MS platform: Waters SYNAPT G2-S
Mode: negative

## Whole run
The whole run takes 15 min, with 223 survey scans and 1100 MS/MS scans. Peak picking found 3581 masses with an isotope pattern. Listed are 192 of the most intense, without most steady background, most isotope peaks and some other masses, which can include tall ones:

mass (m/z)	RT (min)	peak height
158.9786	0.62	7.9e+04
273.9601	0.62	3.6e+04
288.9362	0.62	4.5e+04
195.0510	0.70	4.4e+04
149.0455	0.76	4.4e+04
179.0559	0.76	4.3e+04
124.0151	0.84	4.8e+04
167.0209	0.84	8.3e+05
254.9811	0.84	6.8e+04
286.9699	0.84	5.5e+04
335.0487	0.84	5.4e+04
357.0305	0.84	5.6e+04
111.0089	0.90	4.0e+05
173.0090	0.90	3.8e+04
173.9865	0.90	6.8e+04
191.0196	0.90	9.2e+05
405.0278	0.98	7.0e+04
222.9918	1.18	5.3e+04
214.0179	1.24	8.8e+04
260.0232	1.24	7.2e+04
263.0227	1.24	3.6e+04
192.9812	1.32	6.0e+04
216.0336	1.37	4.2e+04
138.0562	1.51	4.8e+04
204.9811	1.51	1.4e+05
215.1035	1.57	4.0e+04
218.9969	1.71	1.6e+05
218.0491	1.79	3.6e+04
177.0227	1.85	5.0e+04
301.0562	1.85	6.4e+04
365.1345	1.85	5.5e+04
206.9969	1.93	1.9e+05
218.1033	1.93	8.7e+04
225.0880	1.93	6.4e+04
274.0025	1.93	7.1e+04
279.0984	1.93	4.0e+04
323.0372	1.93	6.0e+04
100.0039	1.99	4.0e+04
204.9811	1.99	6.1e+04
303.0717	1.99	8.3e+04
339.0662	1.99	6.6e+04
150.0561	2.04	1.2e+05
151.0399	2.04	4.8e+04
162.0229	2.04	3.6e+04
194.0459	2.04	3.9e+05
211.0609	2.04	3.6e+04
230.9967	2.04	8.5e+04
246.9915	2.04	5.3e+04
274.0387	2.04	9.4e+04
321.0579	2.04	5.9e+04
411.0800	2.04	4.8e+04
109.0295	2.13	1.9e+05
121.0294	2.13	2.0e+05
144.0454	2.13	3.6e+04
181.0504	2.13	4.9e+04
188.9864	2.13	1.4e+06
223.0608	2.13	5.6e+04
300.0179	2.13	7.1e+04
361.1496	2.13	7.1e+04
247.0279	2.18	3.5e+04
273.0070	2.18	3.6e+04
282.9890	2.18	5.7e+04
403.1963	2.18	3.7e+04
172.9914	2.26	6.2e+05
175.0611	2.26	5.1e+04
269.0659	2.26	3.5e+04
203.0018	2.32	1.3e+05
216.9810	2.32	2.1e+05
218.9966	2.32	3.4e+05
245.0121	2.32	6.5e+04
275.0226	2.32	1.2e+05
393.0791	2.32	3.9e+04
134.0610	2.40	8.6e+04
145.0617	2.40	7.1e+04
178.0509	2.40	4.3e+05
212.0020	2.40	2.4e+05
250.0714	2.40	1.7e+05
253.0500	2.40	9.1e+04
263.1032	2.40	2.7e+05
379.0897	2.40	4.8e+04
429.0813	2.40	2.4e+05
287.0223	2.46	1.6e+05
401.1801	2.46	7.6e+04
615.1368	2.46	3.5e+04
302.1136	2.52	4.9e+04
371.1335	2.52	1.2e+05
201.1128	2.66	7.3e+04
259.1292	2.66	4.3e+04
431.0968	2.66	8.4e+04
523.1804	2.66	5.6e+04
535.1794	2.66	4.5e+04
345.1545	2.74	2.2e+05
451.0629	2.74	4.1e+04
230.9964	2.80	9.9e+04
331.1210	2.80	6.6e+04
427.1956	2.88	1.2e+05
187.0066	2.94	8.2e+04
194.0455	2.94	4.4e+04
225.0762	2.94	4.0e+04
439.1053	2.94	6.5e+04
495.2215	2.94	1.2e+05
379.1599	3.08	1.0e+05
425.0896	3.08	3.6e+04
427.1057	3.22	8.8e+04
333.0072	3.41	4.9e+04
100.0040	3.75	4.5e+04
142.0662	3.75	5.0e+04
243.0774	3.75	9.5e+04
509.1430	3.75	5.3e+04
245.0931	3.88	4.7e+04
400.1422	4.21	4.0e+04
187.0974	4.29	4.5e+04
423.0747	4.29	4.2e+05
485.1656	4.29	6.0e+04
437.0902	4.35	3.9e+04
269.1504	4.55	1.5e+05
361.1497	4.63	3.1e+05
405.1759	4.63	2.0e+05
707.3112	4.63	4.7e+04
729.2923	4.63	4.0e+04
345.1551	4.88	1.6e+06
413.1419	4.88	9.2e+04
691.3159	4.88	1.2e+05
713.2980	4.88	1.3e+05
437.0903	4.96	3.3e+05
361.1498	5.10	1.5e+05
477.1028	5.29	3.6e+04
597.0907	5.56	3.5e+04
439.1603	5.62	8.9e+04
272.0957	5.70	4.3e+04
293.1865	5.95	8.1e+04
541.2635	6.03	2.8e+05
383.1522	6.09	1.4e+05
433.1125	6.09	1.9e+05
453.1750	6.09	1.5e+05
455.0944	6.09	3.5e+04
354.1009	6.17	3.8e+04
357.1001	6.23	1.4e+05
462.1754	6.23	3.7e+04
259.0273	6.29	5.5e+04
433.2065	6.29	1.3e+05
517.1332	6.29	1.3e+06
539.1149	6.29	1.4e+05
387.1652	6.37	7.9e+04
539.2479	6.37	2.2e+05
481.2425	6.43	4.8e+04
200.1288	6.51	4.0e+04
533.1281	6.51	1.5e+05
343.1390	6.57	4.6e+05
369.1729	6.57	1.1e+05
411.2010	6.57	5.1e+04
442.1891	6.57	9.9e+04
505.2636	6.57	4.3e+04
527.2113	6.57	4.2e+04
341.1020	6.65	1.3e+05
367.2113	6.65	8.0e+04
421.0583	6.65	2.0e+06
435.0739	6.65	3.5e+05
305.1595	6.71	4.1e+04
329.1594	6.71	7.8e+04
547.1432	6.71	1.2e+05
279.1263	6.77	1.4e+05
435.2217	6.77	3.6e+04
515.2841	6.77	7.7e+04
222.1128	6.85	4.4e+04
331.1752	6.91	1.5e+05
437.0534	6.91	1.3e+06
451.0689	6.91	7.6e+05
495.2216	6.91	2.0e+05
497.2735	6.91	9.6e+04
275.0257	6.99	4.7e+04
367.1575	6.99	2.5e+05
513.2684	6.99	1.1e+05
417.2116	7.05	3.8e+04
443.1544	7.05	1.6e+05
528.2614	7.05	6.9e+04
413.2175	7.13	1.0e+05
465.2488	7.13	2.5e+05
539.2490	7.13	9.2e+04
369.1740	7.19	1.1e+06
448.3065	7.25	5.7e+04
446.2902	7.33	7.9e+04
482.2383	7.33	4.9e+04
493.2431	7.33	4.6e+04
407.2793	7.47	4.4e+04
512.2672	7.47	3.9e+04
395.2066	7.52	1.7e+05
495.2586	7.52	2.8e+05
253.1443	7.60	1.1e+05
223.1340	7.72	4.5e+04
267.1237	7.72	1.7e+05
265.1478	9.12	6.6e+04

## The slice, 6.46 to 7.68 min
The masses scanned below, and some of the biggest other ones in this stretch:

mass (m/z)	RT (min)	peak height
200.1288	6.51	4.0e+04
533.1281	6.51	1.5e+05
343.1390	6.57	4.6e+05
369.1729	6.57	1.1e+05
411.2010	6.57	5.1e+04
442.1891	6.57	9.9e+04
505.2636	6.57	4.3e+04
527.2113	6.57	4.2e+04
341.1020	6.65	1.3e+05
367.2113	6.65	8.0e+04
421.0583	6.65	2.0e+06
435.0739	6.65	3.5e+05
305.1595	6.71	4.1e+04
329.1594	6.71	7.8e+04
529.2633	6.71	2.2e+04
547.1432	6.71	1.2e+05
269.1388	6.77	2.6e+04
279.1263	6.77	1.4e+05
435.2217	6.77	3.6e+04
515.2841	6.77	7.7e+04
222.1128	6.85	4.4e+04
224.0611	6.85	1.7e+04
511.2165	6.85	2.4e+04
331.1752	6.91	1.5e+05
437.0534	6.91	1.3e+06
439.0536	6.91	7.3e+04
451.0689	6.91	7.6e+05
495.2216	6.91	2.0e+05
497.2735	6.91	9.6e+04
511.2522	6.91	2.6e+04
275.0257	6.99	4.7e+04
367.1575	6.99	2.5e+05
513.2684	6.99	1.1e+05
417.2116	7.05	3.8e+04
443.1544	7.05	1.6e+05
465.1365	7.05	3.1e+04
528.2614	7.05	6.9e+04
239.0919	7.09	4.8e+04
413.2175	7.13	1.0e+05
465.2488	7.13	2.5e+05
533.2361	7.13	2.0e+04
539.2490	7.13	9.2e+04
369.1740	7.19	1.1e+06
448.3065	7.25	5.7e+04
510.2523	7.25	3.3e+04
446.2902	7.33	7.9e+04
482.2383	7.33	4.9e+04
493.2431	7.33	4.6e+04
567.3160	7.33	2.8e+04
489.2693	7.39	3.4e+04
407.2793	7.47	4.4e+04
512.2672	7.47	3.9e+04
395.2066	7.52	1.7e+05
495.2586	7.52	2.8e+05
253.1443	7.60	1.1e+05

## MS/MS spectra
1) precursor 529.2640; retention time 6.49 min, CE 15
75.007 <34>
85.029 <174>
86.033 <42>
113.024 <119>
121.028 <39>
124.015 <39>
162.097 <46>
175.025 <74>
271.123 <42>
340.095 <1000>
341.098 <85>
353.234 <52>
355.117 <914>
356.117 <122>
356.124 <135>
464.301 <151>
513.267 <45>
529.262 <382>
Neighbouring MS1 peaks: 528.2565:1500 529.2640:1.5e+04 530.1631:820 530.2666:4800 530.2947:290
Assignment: Best ion formula, uncertain: C26H41O11-. This ion alone may not settle the call. Much of the strong signal is not assigned to this ion.

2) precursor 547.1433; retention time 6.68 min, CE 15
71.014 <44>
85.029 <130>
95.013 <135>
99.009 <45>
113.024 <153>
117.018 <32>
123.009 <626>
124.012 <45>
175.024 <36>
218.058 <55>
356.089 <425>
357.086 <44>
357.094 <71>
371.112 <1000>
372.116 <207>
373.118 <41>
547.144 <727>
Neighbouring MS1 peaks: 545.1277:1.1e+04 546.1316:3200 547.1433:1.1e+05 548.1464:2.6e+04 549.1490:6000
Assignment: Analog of Velutin-3-O beta-D-glucuronide (COc1cc(O)c2c(=O)cc(-c3ccc(OC4OC(C(=O)O)C(O)C(O)C4O)cc3)oc2c1); mass difference +88.0524, +C4H8O2. Ion C26H27O13-, neutral C26H28O13. Treat the relationship as a lead only.
Peak formulas, by exact mass:
71.014 C3H3O2-
85.029 C4H5O2-
95.013 C5H3O2-
99.009 C4H3O3-
113.024 C5H5O3-
117.018 C4H5O4-
175.024 C6H7O6-
371.112 C20H19O7-
547.144 C26H27O13- (precursor)

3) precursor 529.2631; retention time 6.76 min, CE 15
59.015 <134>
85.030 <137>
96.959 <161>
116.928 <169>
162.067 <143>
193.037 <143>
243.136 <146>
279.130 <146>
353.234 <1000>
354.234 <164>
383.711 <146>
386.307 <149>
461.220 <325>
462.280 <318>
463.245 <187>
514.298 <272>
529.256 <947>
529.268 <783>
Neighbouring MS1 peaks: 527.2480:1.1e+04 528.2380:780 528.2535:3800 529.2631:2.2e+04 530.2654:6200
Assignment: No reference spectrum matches. No formula scored well. Mass differences fit C6H8O6 to 353.234.

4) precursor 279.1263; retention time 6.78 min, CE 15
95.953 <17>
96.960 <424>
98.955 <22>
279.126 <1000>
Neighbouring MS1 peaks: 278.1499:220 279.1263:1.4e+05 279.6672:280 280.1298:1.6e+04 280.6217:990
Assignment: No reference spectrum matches. Candidate ion formulas, none certain: C12H23O5S- 0.67. If right, neutral C12H24O5S, [M-H]-.

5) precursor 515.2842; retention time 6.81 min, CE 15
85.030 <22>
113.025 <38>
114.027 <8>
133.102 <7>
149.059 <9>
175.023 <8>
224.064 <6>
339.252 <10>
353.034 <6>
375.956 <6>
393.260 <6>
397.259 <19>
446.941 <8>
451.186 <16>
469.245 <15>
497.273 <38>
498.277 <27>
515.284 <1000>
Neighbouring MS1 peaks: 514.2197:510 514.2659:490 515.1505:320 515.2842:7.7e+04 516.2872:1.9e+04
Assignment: Best ion formula, uncertain: C26H43O10-.
Peak formulas, by exact mass:
85.030 C4H5O2-
113.025 C5H5O3-
133.102 C10H13-
339.252 C20H35O4-
397.259 C22H37O6-
469.245 C24H37O9- loss of C2H6O
497.273 C26H41O9- loss of H2O
515.284 C26H43O10- (precursor)

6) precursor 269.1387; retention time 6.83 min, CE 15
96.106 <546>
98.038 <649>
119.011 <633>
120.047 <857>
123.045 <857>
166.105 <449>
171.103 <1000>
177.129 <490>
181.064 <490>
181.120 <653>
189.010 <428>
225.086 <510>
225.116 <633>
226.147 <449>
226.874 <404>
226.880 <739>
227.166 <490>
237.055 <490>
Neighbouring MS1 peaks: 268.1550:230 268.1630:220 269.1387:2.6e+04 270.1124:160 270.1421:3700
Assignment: Best ion formula, uncertain: C14H21O5-. Much of the strong signal is not assigned to this ion.

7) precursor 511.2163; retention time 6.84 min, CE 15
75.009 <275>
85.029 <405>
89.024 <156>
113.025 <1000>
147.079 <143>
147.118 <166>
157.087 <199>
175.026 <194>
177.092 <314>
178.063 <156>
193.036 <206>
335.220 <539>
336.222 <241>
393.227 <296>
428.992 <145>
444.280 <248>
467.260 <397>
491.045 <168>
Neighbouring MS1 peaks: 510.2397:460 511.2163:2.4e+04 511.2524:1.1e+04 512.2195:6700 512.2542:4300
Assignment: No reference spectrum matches. No formula scored well.

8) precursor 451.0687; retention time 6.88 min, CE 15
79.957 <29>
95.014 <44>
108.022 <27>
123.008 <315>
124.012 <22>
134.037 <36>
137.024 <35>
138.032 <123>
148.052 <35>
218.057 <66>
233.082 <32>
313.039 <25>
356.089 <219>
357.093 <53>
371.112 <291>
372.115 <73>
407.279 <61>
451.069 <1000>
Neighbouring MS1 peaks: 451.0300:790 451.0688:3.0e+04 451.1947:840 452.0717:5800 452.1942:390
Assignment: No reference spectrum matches. No formula scored well. Mass differences fit SO3 to 371.112.

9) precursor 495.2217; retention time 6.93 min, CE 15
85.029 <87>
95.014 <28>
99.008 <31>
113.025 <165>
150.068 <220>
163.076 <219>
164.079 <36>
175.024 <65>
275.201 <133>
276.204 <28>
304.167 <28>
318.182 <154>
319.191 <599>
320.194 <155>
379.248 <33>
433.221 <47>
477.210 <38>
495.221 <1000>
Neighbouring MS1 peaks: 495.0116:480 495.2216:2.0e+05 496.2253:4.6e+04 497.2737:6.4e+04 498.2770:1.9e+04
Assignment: C25H35O10-; most likely C25H36O10 as [M-H]-. No structure assigned.
Possible structures for C25H36O10 [M-H]- (probability):
alpha-CMBHC glucuronide, Cc1c(C)c2c(c(C)c1OC1OC(C(=O)O)C(O)C(O)C1O)CCC(C)(CCCC(C)C(=O)O)O2: 0.29
not listed: 0.71
Peak formulas, by exact mass:
85.029 C4H5O2-
95.014 C5H3O2-
99.008 C4H3O3-
113.025 C5H5O3-
163.076 C10H11O2-
175.024 C6H7O6-
275.201 C18H27O2-
319.191 C19H27O4-
379.248 C22H35O5-
433.221 C24H33O7- loss of CH2O3
477.210 C25H33O9- loss of H2O
495.221 C25H35O10- (precursor)

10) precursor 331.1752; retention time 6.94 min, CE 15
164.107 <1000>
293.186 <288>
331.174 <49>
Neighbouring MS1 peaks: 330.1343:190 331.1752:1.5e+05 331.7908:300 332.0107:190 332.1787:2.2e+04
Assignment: Best ion formula, uncertain: C16H27O7-. A better scan would help confirm this. Much of the strong signal is not assigned to this ion.

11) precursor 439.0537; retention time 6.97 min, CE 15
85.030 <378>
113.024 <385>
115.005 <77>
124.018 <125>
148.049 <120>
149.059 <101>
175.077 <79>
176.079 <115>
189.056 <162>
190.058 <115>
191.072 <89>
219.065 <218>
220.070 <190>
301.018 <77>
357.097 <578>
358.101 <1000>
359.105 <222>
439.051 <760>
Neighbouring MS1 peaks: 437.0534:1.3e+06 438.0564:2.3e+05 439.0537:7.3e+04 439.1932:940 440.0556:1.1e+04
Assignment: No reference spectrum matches. No formula scored well.

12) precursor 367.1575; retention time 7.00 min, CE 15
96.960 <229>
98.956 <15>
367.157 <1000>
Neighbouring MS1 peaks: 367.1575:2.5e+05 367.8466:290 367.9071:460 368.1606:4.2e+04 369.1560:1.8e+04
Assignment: [M-H]- of C19H28O5S; best candidate, uncertain: dehydroepiandrosterone sulfate, CC12CCC3C(CC=C4CC(OS(=O)(=O)O)CCC43C)C1CCC2=O. Likely class: Steroids and steroid derivatives.
Possible structures for C19H28O5S [M-H]- (probability):
dehydroepiandrosterone sulfate, CC12CCC3C(CC=C4CC(OS(=O)(=O)O)CCC43C)C1CCC2=O: 0.66
CC1CC2C(CC=C3CC(OS(=O)(=O)O)CCC32C)C2CCC(=O)C12: 0.06
not listed: 0.28
Peak formulas, by exact mass:
96.960 HO4S-
367.157 C19H27O5S- (precursor)

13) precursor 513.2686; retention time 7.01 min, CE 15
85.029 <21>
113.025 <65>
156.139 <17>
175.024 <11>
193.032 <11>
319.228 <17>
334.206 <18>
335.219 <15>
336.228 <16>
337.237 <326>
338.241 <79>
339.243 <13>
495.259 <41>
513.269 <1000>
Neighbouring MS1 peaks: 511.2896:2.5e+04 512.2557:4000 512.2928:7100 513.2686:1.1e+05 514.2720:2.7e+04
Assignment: C26H41O10-; most likely C26H42O10 as [M-H]-. No structure assigned.
Peak formulas, by exact mass:
85.029 C4H5O2-
113.025 C5H5O3-
319.228 C20H31O3-
337.237 C20H33O4-
495.259 C26H39O9- loss of H2O
513.269 C26H41O10- (precursor)

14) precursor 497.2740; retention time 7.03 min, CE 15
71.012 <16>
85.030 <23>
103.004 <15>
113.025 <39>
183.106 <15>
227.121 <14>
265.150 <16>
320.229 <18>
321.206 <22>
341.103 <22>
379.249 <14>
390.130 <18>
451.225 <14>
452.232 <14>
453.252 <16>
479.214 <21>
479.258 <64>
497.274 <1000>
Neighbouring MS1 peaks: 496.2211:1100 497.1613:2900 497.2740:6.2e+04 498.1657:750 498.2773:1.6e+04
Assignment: Best ion formula, uncertain: C26H41O9-. This ion alone may not settle the call.

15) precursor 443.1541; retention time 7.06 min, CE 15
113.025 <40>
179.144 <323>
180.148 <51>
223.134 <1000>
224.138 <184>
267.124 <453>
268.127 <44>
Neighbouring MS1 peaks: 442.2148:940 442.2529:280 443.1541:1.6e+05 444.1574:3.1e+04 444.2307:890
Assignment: Best ion formula, uncertain: C20H27O11-.
Possible structures for C20H28O11 [M-H]- (probability):
CC12CCC(C(=O)OC3OC(C(=O)O)C(O)C(O)C3O)C(CCC(=O)O)C1CCC2=O: 0.38
not listed: 0.62
Peak formulas, by exact mass:
179.144 C12H19O-
223.134 C13H19O3-
267.124 C14H19O5-

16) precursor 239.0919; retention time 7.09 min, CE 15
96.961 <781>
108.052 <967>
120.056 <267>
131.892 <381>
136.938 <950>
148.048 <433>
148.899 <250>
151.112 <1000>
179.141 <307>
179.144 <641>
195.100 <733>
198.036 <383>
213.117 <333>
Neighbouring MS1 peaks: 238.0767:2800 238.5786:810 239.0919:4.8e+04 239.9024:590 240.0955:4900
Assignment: C12H15O5-; most likely C12H16O5 as [M-H]-. No structure assigned. Much of the strong signal is not assigned to this ion.

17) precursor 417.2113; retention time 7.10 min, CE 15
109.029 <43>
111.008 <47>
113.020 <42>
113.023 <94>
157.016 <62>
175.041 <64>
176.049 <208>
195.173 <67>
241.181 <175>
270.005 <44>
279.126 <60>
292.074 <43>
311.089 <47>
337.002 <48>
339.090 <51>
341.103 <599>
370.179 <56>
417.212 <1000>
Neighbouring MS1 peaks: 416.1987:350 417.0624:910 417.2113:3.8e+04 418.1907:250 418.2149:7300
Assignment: Best ion formula, uncertain: C20H33O9-. A better scan would help confirm this.

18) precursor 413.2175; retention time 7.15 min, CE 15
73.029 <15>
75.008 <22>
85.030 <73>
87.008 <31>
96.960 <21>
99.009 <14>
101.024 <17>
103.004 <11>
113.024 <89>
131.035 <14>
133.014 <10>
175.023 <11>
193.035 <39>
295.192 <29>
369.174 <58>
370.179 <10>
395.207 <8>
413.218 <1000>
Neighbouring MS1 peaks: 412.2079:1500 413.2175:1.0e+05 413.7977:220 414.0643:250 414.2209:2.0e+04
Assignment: C21H33O8-; most likely C21H34O8 as [M-H]-. No structure assigned.
Possible structures for C21H34O8 [M-H]- (probability):
CC(C)=CCCC(C)=CCCC(C)=CC(O)OC1OC(C(=O)O)C(O)C(O)C1O: 0.10
not listed: 0.90
Peak formulas, by exact mass:
73.029 C3H5O2-
75.008 C2H3O3-
85.030 C4H5O2-
87.008 C3H3O3-
99.009 C4H3O3-
101.024 C4H5O3-
103.004 C3H3O4-
113.024 C5H5O3-
131.035 C5H7O4-
133.014 C4H5O5-
193.035 C6H9O7-
295.192 C17H27O4-
395.207 C21H31O7- loss of H2O
413.218 C21H33O8- (precursor)

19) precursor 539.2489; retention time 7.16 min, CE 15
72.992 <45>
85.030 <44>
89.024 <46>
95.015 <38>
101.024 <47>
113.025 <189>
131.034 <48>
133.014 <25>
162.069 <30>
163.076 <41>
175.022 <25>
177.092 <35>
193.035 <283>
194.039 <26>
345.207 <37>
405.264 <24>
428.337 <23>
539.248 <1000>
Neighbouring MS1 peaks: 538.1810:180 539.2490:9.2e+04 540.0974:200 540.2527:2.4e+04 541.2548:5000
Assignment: C27H39O11-; most likely C27H40O11 as [M-H]-. No structure assigned.
Peak formulas, by exact mass:
72.992 C2HO3-
85.030 C4H5O2-
89.024 C3H5O3-
95.015 C5H3O2-
101.024 C4H5O3-
113.025 C5H5O3-
133.014 C4H5O5-
163.076 C10H11O2-
177.092 C11H13O2-
193.035 C6H9O7-
345.207 C21H29O4-
405.264 C24H37O5-
539.248 C27H39O11- (precursor)

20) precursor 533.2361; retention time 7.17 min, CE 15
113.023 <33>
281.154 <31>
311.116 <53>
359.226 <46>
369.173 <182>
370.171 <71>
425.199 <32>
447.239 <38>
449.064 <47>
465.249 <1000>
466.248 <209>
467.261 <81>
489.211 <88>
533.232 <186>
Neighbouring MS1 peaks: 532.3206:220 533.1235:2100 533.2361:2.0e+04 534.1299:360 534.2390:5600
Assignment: [M-H+HCOONa]- of C25H38O8; a weak lead is Androsterone glucuronide, CC12CCC3C(CCC4CC(OC5OC(C(=O)O)C(O)C(O)C5O)CCC43C)C1CCC2=O or something close to it. Likely class: Steroids and steroid derivatives. This ion alone may not settle the call.
Peak formulas, by exact mass:
311.116 C15H19O7-
533.232 C26H38NaO10- (precursor)

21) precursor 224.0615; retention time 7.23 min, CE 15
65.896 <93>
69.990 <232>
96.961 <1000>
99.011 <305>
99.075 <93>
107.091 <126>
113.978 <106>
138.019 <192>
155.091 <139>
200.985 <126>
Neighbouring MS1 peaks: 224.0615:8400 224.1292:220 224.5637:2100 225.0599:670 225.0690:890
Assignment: C7H14NO5S-; most likely C7H15NO5S as [M-H]-. No structure assigned. A better scan would help confirm this.
Peak formulas, by exact mass:
96.961 HO4S-
138.019 C6H4NO3-

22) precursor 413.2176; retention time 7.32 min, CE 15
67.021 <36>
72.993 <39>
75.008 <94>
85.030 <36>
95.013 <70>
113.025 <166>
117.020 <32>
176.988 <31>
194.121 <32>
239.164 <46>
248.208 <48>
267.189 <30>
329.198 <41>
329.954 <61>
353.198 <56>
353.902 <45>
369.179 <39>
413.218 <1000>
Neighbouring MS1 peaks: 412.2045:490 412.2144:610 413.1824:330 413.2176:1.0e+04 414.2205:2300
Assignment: Best ion formula, uncertain: C21H33O8-.
Peak formulas, by exact mass:
72.993 C2HO3-
75.008 C2H3O3-
85.030 C4H5O2-
95.013 C5H3O2-
113.025 C5H5O3-
117.020 C4H5O4-
239.164 C14H23O3-
329.198 C17H29O6- loss of C4H4O2
353.198 C19H29O6- loss of C2H4O2
413.218 C21H33O8- (precursor)

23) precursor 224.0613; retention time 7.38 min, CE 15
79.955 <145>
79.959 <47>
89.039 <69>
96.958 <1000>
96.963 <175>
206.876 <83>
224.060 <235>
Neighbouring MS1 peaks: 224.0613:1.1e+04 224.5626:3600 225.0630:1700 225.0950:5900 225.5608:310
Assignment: Best ion formula, uncertain: C7H14NO5S-. A better scan would help confirm this. Much of the strong signal is not assigned to this ion.

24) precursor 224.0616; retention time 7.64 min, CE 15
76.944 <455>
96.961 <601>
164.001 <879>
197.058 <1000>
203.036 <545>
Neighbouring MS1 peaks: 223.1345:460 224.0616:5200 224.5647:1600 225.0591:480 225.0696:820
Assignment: Best ion formula, uncertain: C7H14NO5S-. A better scan would help confirm this. Much of the strong signal is not assigned to this ion.

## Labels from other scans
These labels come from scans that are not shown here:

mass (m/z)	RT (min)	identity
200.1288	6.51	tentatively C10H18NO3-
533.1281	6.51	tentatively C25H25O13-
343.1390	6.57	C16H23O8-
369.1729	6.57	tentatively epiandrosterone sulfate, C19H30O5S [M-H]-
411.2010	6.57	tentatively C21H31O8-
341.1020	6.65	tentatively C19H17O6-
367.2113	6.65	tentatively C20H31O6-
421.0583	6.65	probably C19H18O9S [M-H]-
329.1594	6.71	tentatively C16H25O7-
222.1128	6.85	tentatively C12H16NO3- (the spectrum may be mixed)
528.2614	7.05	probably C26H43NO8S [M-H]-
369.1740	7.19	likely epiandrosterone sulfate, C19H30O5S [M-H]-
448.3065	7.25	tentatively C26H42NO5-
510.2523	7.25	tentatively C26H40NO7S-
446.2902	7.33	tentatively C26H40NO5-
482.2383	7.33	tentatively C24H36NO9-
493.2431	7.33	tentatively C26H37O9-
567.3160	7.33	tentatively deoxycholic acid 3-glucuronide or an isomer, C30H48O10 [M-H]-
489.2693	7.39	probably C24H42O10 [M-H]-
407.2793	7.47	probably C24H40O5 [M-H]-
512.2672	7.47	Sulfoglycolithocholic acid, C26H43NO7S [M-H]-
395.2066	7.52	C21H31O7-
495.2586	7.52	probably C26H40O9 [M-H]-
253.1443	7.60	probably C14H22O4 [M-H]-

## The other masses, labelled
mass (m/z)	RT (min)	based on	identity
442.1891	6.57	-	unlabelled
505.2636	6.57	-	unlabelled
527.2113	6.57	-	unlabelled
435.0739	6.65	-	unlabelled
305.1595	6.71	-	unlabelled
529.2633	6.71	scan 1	tentatively C26H41O11- (the spectrum may be mixed)
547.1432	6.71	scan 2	C26H27O13-
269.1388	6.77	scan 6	tentatively C14H21O5- (the spectrum may be mixed)
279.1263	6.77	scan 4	unlabelled
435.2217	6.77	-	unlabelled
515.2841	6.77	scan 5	tentatively C26H43O10-
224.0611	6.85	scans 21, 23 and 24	probably C7H15NO5S [M-H]-
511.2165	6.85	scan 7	unlabelled
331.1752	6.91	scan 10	tentatively C16H27O7- (the spectrum may be mixed)
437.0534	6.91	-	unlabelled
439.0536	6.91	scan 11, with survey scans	probably an isotope peak of 437.0534
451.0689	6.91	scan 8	unlabelled
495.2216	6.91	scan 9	probably C25H36O10 [M-H]-
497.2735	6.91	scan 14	tentatively C26H41O9-
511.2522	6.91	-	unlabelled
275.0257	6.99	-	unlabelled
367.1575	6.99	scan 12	tentatively dehydroepiandrosterone sulfate, C19H28O5S [M-H]-
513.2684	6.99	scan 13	probably C26H42O10 [M-H]-
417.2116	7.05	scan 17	tentatively C20H33O9-
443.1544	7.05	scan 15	tentatively C20H27O11-
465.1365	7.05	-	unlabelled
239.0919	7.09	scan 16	probably C12H16O5 [M-H]- (the spectrum may be mixed)
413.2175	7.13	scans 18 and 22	probably C21H34O8 [M-H]-
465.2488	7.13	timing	probably [M-H]- of the molecule that gives 533.2361 (tentatively Androsterone glucuronide or an isomer)
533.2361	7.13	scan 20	tentatively Androsterone glucuronide or an isomer, C25H38O8 [M-H+HCOONa]-
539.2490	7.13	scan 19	probably C27H40O11 [M-H]-

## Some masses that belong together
- At 7.13 min, 2 masses probably come from one molecule, tentatively Androsterone glucuronide or an isomer (C25H38O8): 533.2361 [M-H+HCOONa]- and 465.2488 [M-H]-.